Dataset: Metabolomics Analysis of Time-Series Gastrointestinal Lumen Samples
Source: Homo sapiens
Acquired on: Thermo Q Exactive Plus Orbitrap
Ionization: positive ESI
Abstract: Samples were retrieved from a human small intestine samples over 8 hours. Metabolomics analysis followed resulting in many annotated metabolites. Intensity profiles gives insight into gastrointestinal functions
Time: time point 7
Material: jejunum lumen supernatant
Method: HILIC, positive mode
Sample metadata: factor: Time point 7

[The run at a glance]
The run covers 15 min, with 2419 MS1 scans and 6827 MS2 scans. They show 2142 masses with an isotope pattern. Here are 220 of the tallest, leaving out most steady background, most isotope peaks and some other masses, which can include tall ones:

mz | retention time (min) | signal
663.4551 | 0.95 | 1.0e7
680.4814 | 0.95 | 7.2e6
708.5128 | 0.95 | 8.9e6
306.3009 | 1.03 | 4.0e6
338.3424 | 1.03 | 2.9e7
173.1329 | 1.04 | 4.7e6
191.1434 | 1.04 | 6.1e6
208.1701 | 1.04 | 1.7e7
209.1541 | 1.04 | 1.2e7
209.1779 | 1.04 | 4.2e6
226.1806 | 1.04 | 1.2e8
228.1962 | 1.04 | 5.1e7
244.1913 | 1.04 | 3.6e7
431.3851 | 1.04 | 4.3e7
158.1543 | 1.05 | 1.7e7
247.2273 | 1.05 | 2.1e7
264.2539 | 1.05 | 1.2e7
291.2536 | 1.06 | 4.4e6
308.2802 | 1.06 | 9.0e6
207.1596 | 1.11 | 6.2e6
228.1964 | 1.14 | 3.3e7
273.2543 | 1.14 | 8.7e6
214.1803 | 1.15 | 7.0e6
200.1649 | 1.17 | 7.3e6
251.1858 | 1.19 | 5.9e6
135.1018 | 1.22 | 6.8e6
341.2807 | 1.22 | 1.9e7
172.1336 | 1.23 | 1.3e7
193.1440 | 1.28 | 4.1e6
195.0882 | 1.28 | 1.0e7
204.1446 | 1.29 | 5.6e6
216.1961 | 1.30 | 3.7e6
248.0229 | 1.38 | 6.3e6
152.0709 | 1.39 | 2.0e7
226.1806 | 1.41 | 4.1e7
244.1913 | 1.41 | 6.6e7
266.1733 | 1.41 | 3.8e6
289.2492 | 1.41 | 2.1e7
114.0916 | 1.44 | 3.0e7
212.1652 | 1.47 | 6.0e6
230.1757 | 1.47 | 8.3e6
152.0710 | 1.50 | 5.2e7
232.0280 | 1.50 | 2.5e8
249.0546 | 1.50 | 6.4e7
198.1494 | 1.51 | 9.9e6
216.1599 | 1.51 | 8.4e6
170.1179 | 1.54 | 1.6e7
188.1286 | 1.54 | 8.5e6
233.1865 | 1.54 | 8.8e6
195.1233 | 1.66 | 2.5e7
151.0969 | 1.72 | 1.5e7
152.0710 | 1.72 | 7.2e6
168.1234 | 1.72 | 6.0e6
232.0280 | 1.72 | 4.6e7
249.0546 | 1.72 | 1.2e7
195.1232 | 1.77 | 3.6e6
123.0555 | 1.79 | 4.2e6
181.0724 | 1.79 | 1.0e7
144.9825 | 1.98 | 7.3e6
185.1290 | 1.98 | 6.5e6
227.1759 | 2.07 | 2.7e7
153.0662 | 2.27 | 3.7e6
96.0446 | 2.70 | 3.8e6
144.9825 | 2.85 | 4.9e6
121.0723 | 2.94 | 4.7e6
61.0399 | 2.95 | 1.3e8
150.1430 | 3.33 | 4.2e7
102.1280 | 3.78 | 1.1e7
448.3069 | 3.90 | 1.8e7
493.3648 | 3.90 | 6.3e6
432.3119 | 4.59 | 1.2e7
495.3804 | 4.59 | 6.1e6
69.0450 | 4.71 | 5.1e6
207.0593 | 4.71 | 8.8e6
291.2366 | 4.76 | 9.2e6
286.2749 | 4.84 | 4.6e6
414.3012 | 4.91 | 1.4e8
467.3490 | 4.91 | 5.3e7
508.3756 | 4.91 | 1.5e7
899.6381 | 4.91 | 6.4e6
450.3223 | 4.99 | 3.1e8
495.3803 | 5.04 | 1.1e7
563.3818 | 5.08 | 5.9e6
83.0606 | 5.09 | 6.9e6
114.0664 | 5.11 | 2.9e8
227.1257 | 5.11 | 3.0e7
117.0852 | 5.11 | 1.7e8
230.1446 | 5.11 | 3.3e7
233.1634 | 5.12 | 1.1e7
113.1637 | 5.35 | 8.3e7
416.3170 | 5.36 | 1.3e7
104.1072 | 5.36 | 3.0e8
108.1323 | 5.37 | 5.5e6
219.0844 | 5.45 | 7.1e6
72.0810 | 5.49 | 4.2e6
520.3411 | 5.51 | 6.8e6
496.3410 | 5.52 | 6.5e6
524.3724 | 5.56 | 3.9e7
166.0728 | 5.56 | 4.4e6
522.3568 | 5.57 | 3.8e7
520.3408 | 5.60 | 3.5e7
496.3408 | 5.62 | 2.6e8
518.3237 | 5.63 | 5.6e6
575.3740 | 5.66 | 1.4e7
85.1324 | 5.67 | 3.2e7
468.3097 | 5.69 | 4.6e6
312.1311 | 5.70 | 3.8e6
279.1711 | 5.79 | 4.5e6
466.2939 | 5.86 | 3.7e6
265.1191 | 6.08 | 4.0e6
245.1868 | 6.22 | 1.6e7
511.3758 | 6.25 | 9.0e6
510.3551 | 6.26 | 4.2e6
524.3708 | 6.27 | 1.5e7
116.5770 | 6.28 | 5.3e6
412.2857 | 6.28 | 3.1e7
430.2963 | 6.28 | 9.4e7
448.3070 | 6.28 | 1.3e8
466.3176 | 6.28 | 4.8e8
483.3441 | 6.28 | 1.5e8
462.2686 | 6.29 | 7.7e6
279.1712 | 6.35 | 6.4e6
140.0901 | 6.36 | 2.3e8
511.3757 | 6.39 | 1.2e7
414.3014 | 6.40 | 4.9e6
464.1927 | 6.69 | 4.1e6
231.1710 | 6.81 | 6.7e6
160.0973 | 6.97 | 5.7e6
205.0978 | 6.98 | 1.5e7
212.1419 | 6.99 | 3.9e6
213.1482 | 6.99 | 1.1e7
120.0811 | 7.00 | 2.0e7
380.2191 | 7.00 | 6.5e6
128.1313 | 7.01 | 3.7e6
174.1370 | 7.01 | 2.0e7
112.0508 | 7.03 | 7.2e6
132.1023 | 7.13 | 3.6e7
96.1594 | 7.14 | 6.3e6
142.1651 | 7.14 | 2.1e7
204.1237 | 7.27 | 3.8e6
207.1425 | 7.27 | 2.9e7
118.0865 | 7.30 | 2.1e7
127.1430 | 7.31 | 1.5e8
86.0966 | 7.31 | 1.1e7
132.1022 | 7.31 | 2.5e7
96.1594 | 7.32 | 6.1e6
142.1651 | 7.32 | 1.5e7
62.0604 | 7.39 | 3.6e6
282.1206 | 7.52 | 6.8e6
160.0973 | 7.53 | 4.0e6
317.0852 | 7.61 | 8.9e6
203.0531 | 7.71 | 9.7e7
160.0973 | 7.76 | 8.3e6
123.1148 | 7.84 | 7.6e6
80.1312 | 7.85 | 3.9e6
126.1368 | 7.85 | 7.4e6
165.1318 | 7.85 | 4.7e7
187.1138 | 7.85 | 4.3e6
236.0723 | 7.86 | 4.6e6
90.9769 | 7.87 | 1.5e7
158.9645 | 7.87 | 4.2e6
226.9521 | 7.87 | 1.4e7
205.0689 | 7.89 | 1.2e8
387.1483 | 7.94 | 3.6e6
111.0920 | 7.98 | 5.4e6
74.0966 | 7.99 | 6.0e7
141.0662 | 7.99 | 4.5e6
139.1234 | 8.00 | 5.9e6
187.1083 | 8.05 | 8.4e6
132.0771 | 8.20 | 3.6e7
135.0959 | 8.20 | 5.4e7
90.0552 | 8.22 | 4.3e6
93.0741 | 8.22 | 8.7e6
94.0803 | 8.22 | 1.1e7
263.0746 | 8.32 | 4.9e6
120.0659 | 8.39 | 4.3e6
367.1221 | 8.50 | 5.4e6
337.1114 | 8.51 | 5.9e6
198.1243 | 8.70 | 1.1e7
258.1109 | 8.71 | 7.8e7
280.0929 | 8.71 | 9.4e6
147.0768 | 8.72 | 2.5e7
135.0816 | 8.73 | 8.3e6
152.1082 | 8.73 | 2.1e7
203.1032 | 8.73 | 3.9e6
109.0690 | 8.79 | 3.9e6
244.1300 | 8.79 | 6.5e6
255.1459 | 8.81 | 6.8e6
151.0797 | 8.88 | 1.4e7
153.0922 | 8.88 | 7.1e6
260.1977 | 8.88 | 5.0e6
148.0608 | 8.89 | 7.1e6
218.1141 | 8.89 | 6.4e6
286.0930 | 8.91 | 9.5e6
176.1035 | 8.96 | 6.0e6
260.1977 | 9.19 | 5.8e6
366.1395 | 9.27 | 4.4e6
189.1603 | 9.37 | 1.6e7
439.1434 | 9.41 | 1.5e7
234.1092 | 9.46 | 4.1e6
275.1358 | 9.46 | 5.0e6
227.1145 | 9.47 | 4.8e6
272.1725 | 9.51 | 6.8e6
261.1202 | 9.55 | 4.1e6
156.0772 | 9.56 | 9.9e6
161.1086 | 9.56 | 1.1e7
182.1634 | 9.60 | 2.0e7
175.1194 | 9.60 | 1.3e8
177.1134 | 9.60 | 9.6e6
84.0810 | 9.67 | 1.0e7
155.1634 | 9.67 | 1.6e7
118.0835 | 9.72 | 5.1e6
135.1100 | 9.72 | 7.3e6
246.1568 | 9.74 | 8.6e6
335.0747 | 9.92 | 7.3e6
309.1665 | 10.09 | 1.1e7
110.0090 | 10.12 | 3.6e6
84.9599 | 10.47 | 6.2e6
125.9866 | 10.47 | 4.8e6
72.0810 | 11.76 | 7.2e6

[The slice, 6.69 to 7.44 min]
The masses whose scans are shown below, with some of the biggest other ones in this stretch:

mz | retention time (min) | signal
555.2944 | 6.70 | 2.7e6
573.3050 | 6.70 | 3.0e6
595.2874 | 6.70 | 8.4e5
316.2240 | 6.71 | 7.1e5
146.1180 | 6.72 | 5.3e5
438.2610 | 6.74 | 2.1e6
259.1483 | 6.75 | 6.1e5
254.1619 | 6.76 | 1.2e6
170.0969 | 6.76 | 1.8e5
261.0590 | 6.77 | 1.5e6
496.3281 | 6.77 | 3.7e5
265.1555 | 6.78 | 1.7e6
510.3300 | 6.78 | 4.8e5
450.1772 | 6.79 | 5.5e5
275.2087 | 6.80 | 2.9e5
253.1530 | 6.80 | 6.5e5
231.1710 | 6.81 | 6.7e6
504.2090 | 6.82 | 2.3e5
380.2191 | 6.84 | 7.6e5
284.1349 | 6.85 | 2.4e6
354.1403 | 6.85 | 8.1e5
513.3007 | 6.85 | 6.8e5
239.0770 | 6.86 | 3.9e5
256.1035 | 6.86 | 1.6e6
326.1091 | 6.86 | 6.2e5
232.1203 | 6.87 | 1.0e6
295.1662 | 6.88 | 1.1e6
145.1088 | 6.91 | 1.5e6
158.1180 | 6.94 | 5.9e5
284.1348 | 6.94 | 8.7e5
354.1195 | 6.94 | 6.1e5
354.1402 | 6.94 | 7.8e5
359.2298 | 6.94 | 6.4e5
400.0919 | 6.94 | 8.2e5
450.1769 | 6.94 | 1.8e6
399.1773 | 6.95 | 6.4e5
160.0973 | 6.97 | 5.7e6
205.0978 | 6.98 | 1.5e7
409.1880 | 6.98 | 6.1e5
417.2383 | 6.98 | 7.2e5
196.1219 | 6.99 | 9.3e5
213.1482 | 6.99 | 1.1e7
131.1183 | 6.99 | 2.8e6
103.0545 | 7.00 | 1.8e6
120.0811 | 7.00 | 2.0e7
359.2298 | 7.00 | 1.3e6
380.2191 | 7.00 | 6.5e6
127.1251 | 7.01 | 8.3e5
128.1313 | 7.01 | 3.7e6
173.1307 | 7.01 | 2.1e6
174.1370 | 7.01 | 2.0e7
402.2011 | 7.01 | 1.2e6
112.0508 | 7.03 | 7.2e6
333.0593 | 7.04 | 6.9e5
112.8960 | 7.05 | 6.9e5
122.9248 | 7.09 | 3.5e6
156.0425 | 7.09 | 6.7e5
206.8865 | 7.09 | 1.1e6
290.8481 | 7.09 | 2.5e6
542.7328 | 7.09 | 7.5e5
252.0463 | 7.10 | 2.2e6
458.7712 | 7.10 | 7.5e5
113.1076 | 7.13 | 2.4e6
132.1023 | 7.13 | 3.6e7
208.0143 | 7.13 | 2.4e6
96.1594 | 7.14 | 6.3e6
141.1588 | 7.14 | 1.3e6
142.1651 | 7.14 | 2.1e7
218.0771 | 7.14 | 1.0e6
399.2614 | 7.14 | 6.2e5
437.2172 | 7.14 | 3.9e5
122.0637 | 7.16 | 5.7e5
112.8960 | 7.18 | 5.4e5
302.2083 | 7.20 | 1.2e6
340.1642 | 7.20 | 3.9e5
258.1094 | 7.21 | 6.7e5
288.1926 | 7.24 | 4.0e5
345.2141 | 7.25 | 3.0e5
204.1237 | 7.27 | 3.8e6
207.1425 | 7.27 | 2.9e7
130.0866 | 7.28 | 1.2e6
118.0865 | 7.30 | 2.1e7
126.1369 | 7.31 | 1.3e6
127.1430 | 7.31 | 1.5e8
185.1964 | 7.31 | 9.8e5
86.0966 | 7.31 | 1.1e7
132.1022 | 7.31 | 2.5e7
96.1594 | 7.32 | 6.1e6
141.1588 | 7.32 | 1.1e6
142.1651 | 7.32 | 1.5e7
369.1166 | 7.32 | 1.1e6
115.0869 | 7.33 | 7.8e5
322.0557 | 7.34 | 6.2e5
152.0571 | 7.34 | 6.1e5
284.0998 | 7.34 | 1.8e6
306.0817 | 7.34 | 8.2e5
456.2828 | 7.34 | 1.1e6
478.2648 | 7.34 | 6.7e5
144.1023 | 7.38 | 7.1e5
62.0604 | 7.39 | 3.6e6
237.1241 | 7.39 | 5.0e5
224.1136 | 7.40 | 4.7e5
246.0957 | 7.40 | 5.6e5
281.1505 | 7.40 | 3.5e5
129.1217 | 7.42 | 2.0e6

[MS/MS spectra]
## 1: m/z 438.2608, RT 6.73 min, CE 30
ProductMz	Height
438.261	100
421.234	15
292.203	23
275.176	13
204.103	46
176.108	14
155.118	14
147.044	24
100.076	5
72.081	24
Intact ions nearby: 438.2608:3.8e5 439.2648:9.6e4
Assigned product ions: 421.234 C22H33N2O6+, 292.203 C16H26N3O2+, 204.103 C12H14NO2+, 176.108 C11H14NO+, 147.044 C9H7O2+, 72.081 C4H10N+. Ion formula C22H36N3O6+; adduct and structure open. (p = 0.99)

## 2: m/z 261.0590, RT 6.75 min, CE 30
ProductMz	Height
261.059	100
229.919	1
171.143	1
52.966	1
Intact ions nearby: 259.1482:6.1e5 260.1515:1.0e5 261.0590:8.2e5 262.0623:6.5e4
Best ion formula, uncertain: C8H14NaO8+. This ion alone may not settle the call.

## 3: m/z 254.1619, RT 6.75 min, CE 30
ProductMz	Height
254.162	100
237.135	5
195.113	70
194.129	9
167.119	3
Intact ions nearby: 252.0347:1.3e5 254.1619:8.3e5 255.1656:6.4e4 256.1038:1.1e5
Assigned product ions: 237.135 C11H17N4O2+, 195.113 C10H15N2O2+, 194.129 C10H16N3O+, 167.119 C9H15N2O+. Tentatively Verpacamide A, NC(N)=NCCCC1NC(=O)C2CCCN2C1=O or a related isomer (C11H19N5O2, [M+H]+). (p = 0.60) Likely class: Carboxylic acids and derivatives.

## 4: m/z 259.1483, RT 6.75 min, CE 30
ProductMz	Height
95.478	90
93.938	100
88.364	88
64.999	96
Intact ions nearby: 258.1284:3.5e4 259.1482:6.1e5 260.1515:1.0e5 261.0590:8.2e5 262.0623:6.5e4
Ion formula C12H23N2O2S+; adduct and structure open. A better scan would help confirm this.

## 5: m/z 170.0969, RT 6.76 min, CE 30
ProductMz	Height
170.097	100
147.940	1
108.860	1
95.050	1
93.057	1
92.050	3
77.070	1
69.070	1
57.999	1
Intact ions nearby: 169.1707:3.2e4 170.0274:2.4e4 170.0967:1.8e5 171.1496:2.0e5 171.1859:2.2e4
Neutral losses: C6H6 to 92.050. Best ion formula, uncertain: C12H12N+.

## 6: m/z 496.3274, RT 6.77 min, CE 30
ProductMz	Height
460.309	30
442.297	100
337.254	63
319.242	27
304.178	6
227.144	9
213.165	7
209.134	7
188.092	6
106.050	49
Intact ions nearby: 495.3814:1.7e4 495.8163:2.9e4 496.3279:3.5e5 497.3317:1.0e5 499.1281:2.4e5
Peaks explained: 442.297 C27H40NO4+, 337.254 C24H33O+, 106.050 C3H8NO3+. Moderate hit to Ser-CA, CC(CCC(=O)NC(CO)C(=O)O)C1CCC2C3C(O)CC4CC(O)CCC4(C)C3CC(O)C12C; C27H45NO7 as [M+H]+. The formula is firmer than the structure.

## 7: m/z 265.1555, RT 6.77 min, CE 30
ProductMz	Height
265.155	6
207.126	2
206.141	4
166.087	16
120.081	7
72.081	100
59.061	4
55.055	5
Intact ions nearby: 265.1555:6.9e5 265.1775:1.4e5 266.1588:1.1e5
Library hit: Valylphenylalanine; C14H20N2O3; [M+H]+; CC(C)C(N)C(=O)NC(Cc1ccccc1)C(=O)O. Stereochemistry is not determined.

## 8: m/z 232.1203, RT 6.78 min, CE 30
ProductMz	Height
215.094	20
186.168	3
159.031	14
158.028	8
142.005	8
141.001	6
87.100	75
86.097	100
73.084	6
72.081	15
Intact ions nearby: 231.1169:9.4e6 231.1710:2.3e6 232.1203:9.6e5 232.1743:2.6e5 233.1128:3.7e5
Neutral losses: NH3 to 215.094. Small ions: 86.097 C5H12N+, 72.081 C4H10N+.

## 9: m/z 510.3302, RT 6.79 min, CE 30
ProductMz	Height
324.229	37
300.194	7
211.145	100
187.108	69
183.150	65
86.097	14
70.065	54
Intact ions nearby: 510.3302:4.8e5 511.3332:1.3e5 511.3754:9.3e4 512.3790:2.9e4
Likely formula C25H43N5O6 ([M+H]+, ion C25H44N5O6+). (p = 0.99)

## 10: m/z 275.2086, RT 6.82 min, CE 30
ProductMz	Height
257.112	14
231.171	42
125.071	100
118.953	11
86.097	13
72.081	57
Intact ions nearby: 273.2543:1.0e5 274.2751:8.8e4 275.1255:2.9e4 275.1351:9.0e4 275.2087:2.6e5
Small ions: 125.071 C6H9N2O+, 86.097 C5H12N+, 72.081 C4H10N+. Tentative formulas, best first: C12H27N4O3+, score 0.63. The first would be C12H26N4O3 as [M+H]+.

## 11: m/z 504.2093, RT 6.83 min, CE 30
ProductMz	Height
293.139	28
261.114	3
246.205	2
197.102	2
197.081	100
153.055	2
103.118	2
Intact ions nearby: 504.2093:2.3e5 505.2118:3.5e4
Likely formula C22H30O12 ([M+NH4]+, ion C22H34NO12+). (p = 0.97)

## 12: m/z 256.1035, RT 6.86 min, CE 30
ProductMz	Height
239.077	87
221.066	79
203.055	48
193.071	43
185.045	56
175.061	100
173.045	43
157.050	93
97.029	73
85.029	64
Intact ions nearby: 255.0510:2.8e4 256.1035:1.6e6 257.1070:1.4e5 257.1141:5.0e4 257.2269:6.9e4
Likely formula C8H14O8 ([M+NH4]+, ion C8H18NO8+). (p = 1.00).
Candidates for C8H14O8 [M+NH4]+, with the chance of each:
O=C(O)C(O)C1OC(CO)C(O)C(O)C1O: 0.10
3-Deoxy-manno-oct-2-ulosonic acid, O=C(O)C1(O)CC(O)C(O)C(C(O)CO)O1: 0.04
O=C(O)C1(O)CC(O)C(C(O)C(O)CO)O1: 0.03
not listed: 0.83

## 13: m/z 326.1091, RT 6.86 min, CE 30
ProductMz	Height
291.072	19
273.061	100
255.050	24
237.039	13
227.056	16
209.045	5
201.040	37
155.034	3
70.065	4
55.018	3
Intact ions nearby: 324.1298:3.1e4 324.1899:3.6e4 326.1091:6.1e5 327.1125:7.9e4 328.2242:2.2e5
Fragment formulas: 273.061 C11H13O8+, 201.040 C8H9O6+. Likely formula C11H16O10 ([M+NH4]+, ion C11H20NO10+). (p = 0.96)

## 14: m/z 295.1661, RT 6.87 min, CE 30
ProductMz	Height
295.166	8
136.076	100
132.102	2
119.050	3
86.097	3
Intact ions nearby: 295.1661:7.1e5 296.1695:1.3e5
H-Tyr-Leu-OH, CC(C)CC(NC(=O)C(N)Cc1ccc(O)cc1)C(=O)O or a close isomer (C15H22N2O4, [M+H]+). (p = 0.94).
Candidates for C15H22N2O4 [M+H]+, with the chance of each:
H-Tyr-Leu-OH, CC(C)CC(NC(=O)C(N)Cc1ccc(O)cc1)C(=O)O: 0.40
H-Tyr-Ile-OH, CCC(C)C(NC(=O)C(N)Cc1ccc(O)cc1)C(=O)O: 0.09
not listed: 0.51

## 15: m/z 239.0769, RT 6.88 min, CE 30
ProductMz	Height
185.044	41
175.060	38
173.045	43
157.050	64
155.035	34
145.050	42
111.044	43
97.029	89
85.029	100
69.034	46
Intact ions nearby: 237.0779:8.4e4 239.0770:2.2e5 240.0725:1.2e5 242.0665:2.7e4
Appears at about the same time as scan 12, and the two masses fit one molecule, C8H14O8, as [M+NH4]+ there and [M+H]+ here. The ion is then C8H15O8+.
Candidates for C8H14O8 [M+H]+, with the chance of each:
3-Deoxy-manno-oct-2-ulosonic acid, O=C(O)C1(O)CC(O)C(O)C(C(O)CO)O1: 0.09
O=C(O)C(=O)CC(O)C(O)C(O)C(O)CO: 0.04
O=C(O)C(O)C1OC(CO)C(O)C(O)C1O: 0.03
not listed: 0.84

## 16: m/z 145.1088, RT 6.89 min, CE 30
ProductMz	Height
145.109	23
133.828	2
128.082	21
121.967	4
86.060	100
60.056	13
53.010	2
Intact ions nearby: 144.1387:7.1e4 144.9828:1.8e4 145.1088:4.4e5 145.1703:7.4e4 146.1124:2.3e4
Neutral losses: NH3 to 128.082. Likely 4-guanidinobutanamide, NC(=O)CCCN=C(N)N (C5H12N4O, [M+H]+). (p = 0.82).
Candidates for C5H12N4O [M+H]+, with the chance of each:
4-guanidinobutanamide, NC(=O)CCCN=C(N)N: 0.82
not listed: 0.18

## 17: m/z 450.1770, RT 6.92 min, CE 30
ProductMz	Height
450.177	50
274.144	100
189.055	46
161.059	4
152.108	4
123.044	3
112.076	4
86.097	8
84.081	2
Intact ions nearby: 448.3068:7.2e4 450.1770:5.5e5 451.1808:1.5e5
Ion formula C22H28NO9+; adduct and structure open. (p = 0.98)

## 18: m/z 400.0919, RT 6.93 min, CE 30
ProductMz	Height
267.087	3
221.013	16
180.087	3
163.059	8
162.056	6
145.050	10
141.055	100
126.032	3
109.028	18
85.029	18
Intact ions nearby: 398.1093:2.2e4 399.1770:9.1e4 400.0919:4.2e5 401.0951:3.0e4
Likely formula C13H18O11S ([M+NH4]+, ion C13H22NO11S+). (p = 0.97)

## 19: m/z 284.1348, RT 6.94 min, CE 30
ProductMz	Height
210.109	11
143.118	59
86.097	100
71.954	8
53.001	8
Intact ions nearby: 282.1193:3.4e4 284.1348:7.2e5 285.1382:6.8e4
Small ions: 143.118 C7H15N2O+, 86.097 C5H12N+.

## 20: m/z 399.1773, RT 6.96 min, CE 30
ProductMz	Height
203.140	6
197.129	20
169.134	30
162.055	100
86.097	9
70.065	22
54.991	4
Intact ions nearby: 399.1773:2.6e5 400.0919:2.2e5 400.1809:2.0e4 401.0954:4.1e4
Small ions: 169.134 C9H17N2O+, 86.097 C5H12N+, 70.065 C4H8N+. Tentative formulas, best first: C18H27N2O8+, score 0.86.

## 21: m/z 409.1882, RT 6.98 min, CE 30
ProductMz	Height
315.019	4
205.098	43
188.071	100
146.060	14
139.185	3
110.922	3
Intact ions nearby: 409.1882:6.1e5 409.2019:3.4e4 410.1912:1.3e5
Ion formula C22H25N4O4+; adduct and structure open. (p = 0.99)

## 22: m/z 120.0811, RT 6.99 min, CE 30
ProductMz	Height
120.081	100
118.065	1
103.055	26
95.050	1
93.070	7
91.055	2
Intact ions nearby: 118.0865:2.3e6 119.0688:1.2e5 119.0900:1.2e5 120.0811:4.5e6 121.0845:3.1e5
Ion formula C8H10N+; adduct and structure open. (p = 1.00)

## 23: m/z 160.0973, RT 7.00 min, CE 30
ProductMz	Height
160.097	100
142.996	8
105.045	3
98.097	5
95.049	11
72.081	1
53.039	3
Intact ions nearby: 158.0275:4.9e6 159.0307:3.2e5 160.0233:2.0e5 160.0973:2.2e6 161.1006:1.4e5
Fragment formulas: 98.097 C6H12N+, 95.049 C6H7O+, 72.081 C4H10N+, 53.039 C4H5+. Likely formula C7H13NO3 ([M+H]+, ion C7H14NO3+). (p = 0.87).
Candidates for C7H13NO3 [M+H]+, with the chance of each:
Betonicine, C[N+]1(C)CC(O)CC1C(=O)[O-]: 0.18
3-hydroxy-1,1-dimethylpyrrolidin-1-ium-2-carboxylate, C[N+]1(C)CCC(O)C1C(=O)[O-]: 0.03
not listed: 0.79

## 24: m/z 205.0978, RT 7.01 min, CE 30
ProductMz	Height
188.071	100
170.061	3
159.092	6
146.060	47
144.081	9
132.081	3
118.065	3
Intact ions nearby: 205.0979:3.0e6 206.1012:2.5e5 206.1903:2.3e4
Neutral formula C11H12N2O2 ([M+H]+); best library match Tryptophan, SMILES NC(Cc1c[nH]c2ccccc12)C(=O)O. The isomer O=C(O)CNCc1c[nH]c2ccccc12 fits about as well.

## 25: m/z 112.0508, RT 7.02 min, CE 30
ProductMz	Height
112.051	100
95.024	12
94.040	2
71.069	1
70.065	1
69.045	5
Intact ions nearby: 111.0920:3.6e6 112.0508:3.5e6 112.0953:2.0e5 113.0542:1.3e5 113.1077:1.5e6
Ion formula C4H6N3O+; adduct and structure open. (p = 1.00) Likely class: Diazines.

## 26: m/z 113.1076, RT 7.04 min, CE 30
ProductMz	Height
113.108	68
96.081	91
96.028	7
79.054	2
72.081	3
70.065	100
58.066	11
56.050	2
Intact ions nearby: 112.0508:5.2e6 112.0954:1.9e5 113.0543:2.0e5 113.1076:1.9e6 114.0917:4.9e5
Assigned ions: 96.081 C6H10N+, 70.065 C4H8N+, 58.066 C3H8N+. Ion formula C6H13N2+; adduct and structure open. (p = 1.00)

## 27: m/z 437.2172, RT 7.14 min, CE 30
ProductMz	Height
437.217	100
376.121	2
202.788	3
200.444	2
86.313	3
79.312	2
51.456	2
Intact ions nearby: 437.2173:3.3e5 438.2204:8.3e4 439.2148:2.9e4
Ion formula C19H34KN4O5+; adduct and structure open. This ion alone may not settle the call.

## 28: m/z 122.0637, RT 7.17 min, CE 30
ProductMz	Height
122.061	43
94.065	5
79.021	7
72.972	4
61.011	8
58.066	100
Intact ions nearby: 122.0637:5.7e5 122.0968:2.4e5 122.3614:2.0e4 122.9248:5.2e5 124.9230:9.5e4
Likely formula C4H11NOS ([M+H]+, ion C4H12NOS+). (p = 0.99)

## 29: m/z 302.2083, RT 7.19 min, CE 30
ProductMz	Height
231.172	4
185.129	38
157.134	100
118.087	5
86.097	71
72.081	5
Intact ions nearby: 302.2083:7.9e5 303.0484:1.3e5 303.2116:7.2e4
Tentatively Ala-Ile-Val, CCC(C)C(NC(=O)C(C)N)C(=O)NC(C(=O)O)C(C)C or a related isomer (C14H27N3O4, [M+H]+). (p = 0.59)

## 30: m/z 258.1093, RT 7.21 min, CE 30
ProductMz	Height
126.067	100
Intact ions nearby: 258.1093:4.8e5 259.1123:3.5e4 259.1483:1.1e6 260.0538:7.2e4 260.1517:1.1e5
Neutral losses: C5H8O4 to 126.067. Best ion formula, uncertain: C10H16N3O5+. A better scan would help confirm this. (p = 0.90).
Candidates for C10H15N3O5 [M+H]+, with the chance of each:
5-Methylcytidine, Cc1cn(C2OC(CO)C(O)C2O)c(=O)nc1N: 0.33
not listed: 0.67

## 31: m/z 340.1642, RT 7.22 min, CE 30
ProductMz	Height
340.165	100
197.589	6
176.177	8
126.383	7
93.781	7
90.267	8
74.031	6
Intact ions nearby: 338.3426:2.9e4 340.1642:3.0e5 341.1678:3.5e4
Comes out with scan 29, and together they fit one molecule, C14H27N3O4, as [M+H]+ there and [M+K]+ here. So this ion is probably C14H27KN3O4+.

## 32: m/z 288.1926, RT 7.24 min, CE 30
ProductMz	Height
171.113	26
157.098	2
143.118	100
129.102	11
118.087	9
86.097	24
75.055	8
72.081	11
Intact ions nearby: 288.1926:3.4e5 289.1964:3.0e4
Likely formula C13H25N3O4 ([M+H]+, ion C13H26N3O4+). (p = 1.00).
Candidates for C13H25N3O4 [M+H]+, with the chance of each:
Gly-Ile-Val, CCC(C)C(NC(=O)CN)C(=O)NC(C(=O)O)C(C)C: 0.23
Gly-Leu-Val, CC(C)CC(NC(=O)CN)C(=O)NC(C(=O)O)C(C)C: 0.07
not listed: 0.70

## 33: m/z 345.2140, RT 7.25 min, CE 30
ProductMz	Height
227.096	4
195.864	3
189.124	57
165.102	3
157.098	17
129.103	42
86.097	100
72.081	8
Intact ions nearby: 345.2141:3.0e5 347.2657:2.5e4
Likely formula C15H28N4O5 ([M+H]+, ion C15H29N4O5+). (p = 0.93)

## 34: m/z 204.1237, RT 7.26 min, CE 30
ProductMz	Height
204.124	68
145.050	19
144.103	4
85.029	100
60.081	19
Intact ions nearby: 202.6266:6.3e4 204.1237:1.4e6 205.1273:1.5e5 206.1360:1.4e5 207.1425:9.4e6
Ion formula C9H18NO4+; adduct and structure open. (p = 1.00)

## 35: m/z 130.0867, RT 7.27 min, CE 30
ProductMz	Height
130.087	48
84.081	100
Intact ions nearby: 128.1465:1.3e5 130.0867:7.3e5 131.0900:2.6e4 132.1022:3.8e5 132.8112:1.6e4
Neutral losses: CH2O2 to 84.081. Likely formula C6H11NO2 ([M+H]+, ion C6H12NO2+). (p = 0.83).
Candidates for C6H11NO2 [M+H]+, with the chance of each:
Pipecolic acid, O=C(O)C1CCCCN1: 0.10
cycloleucine, NC1(C(=O)O)CCCC1: 0.03
not listed: 0.87

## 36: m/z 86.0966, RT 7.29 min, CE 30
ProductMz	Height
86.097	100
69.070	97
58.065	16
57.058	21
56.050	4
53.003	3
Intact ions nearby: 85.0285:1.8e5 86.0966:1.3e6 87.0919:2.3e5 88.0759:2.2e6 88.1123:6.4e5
Ion formula C5H12N+; adduct and structure open. (p = 1.00)

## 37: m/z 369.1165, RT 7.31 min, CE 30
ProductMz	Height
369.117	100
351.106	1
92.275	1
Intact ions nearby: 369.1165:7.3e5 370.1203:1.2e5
Neutral losses: H2O to 351.106. Best ion formula, uncertain: C15H22NaO9+. A better scan would help confirm this. (p = 0.79)

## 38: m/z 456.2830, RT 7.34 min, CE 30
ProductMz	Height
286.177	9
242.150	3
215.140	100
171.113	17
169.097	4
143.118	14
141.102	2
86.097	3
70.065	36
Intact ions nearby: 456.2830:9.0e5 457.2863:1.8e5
Assigned ions: 286.177 C13H24N3O4+, 215.140 C10H19N2O3+, 171.113 C8H15N2O2+, 143.118 C7H15N2O+, 70.065 C4H8N+. Tentatively CC(N)C(=O)NC(C)C(=O)N1CCCC1C(=O)NC(C(=O)NC(C(=O)O)C(C)C)C(C)C or a related isomer (C21H37N5O6, [M+H]+). (p = 0.51)

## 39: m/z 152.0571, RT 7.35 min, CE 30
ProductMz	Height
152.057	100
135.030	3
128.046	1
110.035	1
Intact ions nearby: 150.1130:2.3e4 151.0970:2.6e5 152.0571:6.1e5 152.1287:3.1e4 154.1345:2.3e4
Ion formula C5H6N5O+; adduct and structure open. (p = 1.00) Likely class: Imidazopyrimidines.

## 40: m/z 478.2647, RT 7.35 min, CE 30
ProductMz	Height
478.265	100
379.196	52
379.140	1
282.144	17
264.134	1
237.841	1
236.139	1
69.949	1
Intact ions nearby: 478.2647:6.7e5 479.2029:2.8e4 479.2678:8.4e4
Comes out with scan 38, and together they fit one molecule, C21H37N5O6, as [M+H]+ there and [M+Na]+ here. So this ion is probably C21H37N5NaO6+.

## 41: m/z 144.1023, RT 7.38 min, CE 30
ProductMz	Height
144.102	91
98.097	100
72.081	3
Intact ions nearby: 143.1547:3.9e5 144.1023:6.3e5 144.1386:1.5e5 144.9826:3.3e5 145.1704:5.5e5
Neutral losses: CH2O2 to 98.097. Ion formula C7H14NO2+; adduct and structure open. A better scan would help confirm this. (p = 0.97)

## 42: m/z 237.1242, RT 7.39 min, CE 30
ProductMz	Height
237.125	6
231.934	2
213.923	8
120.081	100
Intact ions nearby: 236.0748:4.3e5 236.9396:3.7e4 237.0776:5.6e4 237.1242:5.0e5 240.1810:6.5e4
Likely formula C12H16N2O3 ([M+H]+, ion C12H17N2O3+). (p = 0.97) Likely class: Carboxylic acids and derivatives.

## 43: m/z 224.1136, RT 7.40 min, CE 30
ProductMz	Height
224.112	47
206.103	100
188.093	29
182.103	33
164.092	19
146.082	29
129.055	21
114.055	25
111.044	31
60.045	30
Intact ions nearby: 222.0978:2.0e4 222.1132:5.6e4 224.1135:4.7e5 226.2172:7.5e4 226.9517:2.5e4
Likely formula C8H17NO6 ([M+H]+, ion C8H18NO6+). (p = 0.99). Likely class: Organooxygen compounds.
Candidates for C8H17NO6 [M+H]+, with the chance of each:
N-(1,3,4,5,6-pentahydroxyhexan-2-yl)acetamide, CC(=O)NC(CO)C(O)C(O)C(O)CO: 0.45
N-[(2S,3R,4R,5R)-2,3,4,5,6-pentahydroxyhexyl]acetamide, CC(=O)NCC(O)C(O)C(O)C(O)CO: 0.10
CC(=O)NC(CO)C(O)C(CO)OCO: 0.04
not listed: 0.41

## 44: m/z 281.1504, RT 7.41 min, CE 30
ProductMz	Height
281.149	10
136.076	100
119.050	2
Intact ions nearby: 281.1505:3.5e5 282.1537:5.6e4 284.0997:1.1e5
Tyrosyl-Valine, CC(C)C(NC(=O)C(N)Cc1ccc(O)cc1)C(=O)O or a close isomer (C14H20N2O4, [M+H]+). (p = 0.97) Likely class: Carboxylic acids and derivatives.

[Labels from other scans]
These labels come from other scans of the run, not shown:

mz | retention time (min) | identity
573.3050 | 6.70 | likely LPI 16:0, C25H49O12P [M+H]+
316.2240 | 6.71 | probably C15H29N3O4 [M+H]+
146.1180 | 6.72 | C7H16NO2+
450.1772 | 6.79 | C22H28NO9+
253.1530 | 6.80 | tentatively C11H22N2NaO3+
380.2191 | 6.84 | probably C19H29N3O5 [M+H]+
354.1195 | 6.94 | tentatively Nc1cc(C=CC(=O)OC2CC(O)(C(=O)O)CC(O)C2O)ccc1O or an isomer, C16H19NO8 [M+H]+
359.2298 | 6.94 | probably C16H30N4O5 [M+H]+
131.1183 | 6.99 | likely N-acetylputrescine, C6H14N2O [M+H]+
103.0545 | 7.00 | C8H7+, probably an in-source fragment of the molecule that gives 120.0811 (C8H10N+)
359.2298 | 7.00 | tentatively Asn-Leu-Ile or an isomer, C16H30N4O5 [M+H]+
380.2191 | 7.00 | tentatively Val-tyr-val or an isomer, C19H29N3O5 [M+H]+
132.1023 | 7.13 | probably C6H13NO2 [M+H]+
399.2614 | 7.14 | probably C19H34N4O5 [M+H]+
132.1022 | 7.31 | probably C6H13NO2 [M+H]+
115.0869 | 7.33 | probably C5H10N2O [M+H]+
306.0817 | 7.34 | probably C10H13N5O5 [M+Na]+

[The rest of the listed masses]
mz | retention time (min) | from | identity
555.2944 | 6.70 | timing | probably [M+H-H2O]+ of the molecule that gives 573.3050 (likely LPI 16:0)
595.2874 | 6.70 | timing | probably [M+Na]+ of the molecule that gives 573.3050 (likely LPI 16:0)
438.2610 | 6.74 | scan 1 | C22H36N3O6+
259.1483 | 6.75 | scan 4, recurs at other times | probably C12H23N2O2S+ (perhaps background, or a peak's tail)
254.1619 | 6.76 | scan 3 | tentatively Verpacamide A or an isomer, C11H19N5O2 [M+H]+
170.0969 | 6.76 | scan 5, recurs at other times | tentatively C12H12N+ (perhaps background, or a peak's tail)
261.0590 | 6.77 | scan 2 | tentatively C8H14NaO8+
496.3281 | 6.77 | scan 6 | tentatively Ser-CA or an isomer, C27H45NO7 [M+H]+
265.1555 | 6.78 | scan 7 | putatively Valylphenylalanine, C14H20N2O3 [M+H]+
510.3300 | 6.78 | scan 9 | probably C25H43N5O6 [M+H]+
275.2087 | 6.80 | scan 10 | no label
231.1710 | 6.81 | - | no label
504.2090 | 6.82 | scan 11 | probably C22H30O12 [M+NH4]+
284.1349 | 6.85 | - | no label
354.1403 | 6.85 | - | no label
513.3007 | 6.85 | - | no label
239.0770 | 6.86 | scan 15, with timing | probably [M+H]+ of the molecule that gives 256.1035 (C8H14O8)
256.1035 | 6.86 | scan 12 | probably C8H14O8 [M+NH4]+
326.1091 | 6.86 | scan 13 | probably C11H16O10 [M+NH4]+
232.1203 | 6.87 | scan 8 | no label
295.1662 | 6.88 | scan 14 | H-Tyr-Leu-OH or an isomer, C15H22N2O4 [M+H]+
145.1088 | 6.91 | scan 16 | likely 4-guanidinobutanamide, C5H12N4O [M+H]+
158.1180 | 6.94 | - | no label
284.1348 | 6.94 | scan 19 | no label
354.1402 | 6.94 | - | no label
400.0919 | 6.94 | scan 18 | probably C13H18O11S [M+NH4]+
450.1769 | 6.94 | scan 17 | C22H28NO9+
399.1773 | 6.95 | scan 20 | no label
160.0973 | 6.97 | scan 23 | probably C7H13NO3 [M+H]+
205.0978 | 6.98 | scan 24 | putatively Tryptophan or an isomer, C11H12N2O2 [M+H]+
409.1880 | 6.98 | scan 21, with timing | probably [2M+H]+ of the molecule that gives 205.0978 (putatively Tryptophan or an isomer)
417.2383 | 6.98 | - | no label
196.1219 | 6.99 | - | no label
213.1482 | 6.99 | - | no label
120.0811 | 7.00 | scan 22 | C8H10N+
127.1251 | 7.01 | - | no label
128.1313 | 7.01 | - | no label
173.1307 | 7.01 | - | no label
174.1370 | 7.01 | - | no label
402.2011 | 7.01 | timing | probably [M+Na]+ of the molecule that gives 380.2191 (tentatively Val-tyr-val or an isomer)
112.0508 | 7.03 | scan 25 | C4H6N3O+
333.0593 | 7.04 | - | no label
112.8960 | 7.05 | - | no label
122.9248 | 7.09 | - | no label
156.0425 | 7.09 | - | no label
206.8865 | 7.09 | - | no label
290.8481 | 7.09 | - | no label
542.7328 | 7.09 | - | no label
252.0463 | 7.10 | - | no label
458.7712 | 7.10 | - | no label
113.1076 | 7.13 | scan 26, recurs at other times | C6H13N2+ (perhaps background, or a peak's tail)
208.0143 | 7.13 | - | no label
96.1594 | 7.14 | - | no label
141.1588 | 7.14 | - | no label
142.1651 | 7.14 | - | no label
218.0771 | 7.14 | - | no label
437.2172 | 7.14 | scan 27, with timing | probably [M+K]+ of the molecule that gives 399.2614 (C19H34N4O5)
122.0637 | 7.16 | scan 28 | probably C4H11NOS [M+H]+
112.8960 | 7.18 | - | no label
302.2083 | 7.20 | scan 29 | tentatively Ala-Ile-Val or an isomer, C14H27N3O4 [M+H]+
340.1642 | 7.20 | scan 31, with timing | probably [M+K]+ of the molecule that gives 302.2083 (tentatively Ala-Ile-Val or an isomer)
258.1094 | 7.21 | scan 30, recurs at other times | tentatively C10H16N3O5+ (perhaps background, or a peak's tail)
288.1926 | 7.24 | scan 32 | probably C13H25N3O4 [M+H]+
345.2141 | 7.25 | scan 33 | probably C15H28N4O5 [M+H]+
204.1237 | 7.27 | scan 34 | C9H18NO4+
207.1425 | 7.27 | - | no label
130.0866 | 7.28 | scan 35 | probably C6H11NO2 [M+H]+
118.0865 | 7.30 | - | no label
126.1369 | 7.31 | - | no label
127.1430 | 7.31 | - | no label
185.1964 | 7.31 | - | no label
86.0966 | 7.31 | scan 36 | C5H12N+
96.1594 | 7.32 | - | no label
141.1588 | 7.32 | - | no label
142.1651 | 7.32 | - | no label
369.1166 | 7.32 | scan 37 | tentatively C15H22NaO9+
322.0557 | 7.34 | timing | probably [M+K]+ of the molecule that gives 306.0817 (C10H13N5O5)
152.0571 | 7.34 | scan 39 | C5H6N5O+
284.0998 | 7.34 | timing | probably [M+H]+ of the molecule that gives 306.0817 (C10H13N5O5)
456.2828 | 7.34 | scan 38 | tentatively CC(N)C(=O)NC(C)C(=O)N1CCCC1C(=O)NC(C(=O)NC(C(=O)O)C(C)C)C(C)C or an isomer, C21H37N5O6 [M+H]+
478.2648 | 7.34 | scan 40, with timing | probably [M+Na]+ of the molecule that gives 456.2828 (C21H37N5O6)
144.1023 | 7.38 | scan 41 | probably C7H14NO2+
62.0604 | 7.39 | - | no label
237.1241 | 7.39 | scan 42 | probably C12H16N2O3 [M+H]+
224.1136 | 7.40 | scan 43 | probably C8H17NO6 [M+H]+
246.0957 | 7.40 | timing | probably [M+Na]+ of the molecule that gives 224.1136 (C8H17NO6)
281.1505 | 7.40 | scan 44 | Tyrosyl-Valine or an isomer, C14H20N2O4 [M+H]+
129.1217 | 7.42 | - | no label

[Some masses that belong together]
- At 6.70 min, 3 masses probably come from one molecule, likely LPI 16:0 (C25H49O12P): 573.3050 [M+H]+, 595.2874 [M+Na]+ and 555.2944 [M+H-H2O]+.
- At 6.86 min, 2 masses probably come from one molecule, C8H14O8: 256.1035 [M+NH4]+ and 239.0770 [M+H]+.
- At 6.98 min, 2 masses probably come from one molecule, putatively Tryptophan or an isomer (C11H12N2O2): 205.0978 [M+H]+ and 409.1880 [2M+H]+.
- At 7.00 min, 2 masses probably come from one molecule, tentatively Val-tyr-val or an isomer (C19H29N3O5): 380.2191 [M+H]+ and 402.2011 [M+Na]+.
- At 7.14 min, 2 masses probably come from one molecule, C19H34N4O5: 399.2614 [M+H]+ and 437.2172 [M+K]+.
- At 7.20 min, 2 masses probably come from one molecule, tentatively Ala-Ile-Val or an isomer (C14H27N3O4): 302.2083 [M+H]+ and 340.1642 [M+K]+.
- At 7.34 min, 2 masses probably come from one molecule, tentatively CC(N)C(=O)NC(C)C(=O)N1CCCC1C(=O)NC(C(=O)NC(C(=O)O)C(C)C)C(C)C or an isomer (C21H37N5O6): 456.2828 [M+H]+ and 478.2648 [M+Na]+.
- At 7.34 min, 3 masses probably come from one molecule, C10H13N5O5: 306.0817 [M+Na]+, 284.0998 [M+H]+ and 322.0557 [M+K]+.
- At 7.40 min, 2 masses probably come from one molecule, C8H17NO6: 224.1136 [M+H]+ and 246.0957 [M+Na]+.